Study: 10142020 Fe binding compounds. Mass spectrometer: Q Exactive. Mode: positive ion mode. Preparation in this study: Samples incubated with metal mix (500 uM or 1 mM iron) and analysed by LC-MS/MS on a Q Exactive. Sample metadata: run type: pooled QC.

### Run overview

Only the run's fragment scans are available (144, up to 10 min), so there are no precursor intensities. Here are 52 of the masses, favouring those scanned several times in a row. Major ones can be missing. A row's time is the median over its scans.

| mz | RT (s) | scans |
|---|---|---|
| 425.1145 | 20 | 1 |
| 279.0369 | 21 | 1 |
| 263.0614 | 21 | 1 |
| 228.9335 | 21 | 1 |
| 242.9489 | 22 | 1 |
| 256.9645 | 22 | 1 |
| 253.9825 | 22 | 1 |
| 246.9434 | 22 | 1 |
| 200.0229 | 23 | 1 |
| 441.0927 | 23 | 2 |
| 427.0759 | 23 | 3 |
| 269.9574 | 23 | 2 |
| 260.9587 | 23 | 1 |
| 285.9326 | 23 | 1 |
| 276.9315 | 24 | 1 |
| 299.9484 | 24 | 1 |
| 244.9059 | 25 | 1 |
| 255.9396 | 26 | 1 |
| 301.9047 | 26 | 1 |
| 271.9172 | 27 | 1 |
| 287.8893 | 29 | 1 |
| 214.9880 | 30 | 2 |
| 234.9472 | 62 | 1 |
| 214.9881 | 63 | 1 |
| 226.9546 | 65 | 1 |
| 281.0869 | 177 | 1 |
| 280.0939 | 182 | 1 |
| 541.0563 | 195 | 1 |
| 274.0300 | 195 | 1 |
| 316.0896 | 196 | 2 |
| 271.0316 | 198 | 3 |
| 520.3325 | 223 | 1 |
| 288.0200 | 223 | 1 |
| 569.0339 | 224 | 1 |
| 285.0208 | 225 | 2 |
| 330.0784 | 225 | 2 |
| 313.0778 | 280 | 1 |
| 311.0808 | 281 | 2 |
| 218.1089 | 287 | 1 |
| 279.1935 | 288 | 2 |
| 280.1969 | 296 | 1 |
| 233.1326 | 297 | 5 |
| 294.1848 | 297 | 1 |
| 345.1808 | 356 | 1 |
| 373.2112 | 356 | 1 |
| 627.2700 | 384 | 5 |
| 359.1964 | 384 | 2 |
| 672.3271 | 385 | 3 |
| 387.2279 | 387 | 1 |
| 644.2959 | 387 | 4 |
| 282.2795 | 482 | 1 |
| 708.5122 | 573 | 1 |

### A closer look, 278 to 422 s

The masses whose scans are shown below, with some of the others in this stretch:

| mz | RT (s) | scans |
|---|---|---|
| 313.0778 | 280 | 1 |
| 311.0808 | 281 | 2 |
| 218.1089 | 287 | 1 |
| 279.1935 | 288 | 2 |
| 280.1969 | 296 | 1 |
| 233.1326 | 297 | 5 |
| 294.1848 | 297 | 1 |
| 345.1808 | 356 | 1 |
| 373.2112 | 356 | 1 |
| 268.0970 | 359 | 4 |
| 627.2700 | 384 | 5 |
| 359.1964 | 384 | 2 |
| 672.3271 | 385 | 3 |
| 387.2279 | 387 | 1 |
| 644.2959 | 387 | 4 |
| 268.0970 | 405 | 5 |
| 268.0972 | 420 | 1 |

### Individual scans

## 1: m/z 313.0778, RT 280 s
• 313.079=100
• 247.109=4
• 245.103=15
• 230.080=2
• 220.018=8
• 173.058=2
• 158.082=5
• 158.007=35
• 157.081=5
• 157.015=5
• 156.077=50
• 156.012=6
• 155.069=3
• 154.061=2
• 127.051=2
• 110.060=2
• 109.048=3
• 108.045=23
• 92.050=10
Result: Tentatively Sulfadimethoxine, COc1cc(NS(=O)(=O)c2ccc(N)cc2)nc(OC)n1 (C12H14N4O4S, [M+H]+). What was isolated is the M+2 isotope of that ion. Estimated probability 0.60.

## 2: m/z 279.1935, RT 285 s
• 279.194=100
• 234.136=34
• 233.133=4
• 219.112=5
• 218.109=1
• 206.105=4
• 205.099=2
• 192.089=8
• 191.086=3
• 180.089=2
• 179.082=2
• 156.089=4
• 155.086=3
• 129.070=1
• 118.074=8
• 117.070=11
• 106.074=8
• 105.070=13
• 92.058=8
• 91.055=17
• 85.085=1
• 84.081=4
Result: Tentative composition C20H24N+. What was isolated is the M+1 isotope of that ion.

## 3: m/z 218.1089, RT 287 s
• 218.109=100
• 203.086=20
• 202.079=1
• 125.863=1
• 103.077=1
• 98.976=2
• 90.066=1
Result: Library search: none. Candidate ion formulas, none certain: C12H13FN3+ 0.45.

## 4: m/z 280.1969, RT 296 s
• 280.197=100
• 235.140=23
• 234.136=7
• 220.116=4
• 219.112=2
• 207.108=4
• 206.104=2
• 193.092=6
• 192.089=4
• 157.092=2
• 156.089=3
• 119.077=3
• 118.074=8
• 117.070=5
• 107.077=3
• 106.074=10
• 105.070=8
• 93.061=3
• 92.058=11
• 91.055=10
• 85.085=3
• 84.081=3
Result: Tentative composition C20H24N+. What was isolated is the M+2 isotope of that ion.

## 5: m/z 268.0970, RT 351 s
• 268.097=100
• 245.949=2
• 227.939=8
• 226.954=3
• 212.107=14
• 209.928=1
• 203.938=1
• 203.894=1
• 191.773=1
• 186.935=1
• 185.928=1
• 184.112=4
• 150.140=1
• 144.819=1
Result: Tentative composition C16H14NO3+. Estimated probability 0.85. Likely class: Coumarins and derivatives.

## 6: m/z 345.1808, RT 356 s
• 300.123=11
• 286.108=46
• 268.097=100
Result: Tentative composition C19H25N2O4+. Estimated probability 0.77.
Ranked candidates for C19H21NO4 [M+NH4]+: 0.12 CCCOC(=O)c1cccc(N2C(=O)C3C4CCC(C4)C3C2=O)c1; 0.08 CC(C)OC(=O)c1cccc(N2C(=O)C3C4CCC(C4)C3C2=O)c1; 0.04 CC(C)OC(=O)c1cc2cc3c4c(c2oc1=O)CCCN4CCC3; 0.76 not listed

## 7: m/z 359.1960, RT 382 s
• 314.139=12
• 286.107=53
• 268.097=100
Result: Tentative composition C20H27N2O4+. Much of the strong signal is not assigned to this ion.

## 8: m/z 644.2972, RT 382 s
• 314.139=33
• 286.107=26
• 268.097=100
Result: The ion is C36H42N3O8+. This ion alone may not settle the call. Estimated probability 0.92.

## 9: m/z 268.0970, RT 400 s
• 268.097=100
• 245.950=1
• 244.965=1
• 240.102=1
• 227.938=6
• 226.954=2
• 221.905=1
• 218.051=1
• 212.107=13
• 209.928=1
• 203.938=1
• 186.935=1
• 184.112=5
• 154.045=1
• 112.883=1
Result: Tentative composition C16H14NO3+. Estimated probability 0.85. Likely class: Coumarins and derivatives.

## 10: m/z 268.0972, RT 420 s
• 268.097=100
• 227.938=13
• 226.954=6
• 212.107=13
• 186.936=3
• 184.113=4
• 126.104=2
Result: Tentative composition C16H14NO3+.

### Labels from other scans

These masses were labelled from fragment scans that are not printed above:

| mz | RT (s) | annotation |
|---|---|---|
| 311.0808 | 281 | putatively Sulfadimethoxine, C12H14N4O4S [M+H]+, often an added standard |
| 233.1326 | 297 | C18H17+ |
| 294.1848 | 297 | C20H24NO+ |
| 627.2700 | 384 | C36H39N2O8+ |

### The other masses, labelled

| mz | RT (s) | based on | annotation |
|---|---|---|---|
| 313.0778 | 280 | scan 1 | perhaps an isotope peak of C12H15N4O4S+ |
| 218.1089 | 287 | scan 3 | unlabelled |
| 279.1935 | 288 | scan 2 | perhaps an isotope peak of C20H24N+ |
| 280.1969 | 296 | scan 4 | perhaps an isotope peak of C20H24N+ |
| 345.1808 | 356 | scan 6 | tentatively C19H25N2O4+ |
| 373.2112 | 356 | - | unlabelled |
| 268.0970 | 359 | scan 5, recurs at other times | tentatively C16H14NO3+ (perhaps background, or a peak's tail) |
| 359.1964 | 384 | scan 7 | tentatively C20H27N2O4+ (the spectrum may be mixed) |
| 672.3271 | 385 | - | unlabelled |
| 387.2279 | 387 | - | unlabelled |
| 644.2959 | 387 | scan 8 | probably C36H42N3O8+ |
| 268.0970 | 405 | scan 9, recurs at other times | tentatively C16H14NO3+ (perhaps background, or a peak's tail) |
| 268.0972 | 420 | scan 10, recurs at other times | tentatively C16H14NO3+ (perhaps background, or a peak's tail) |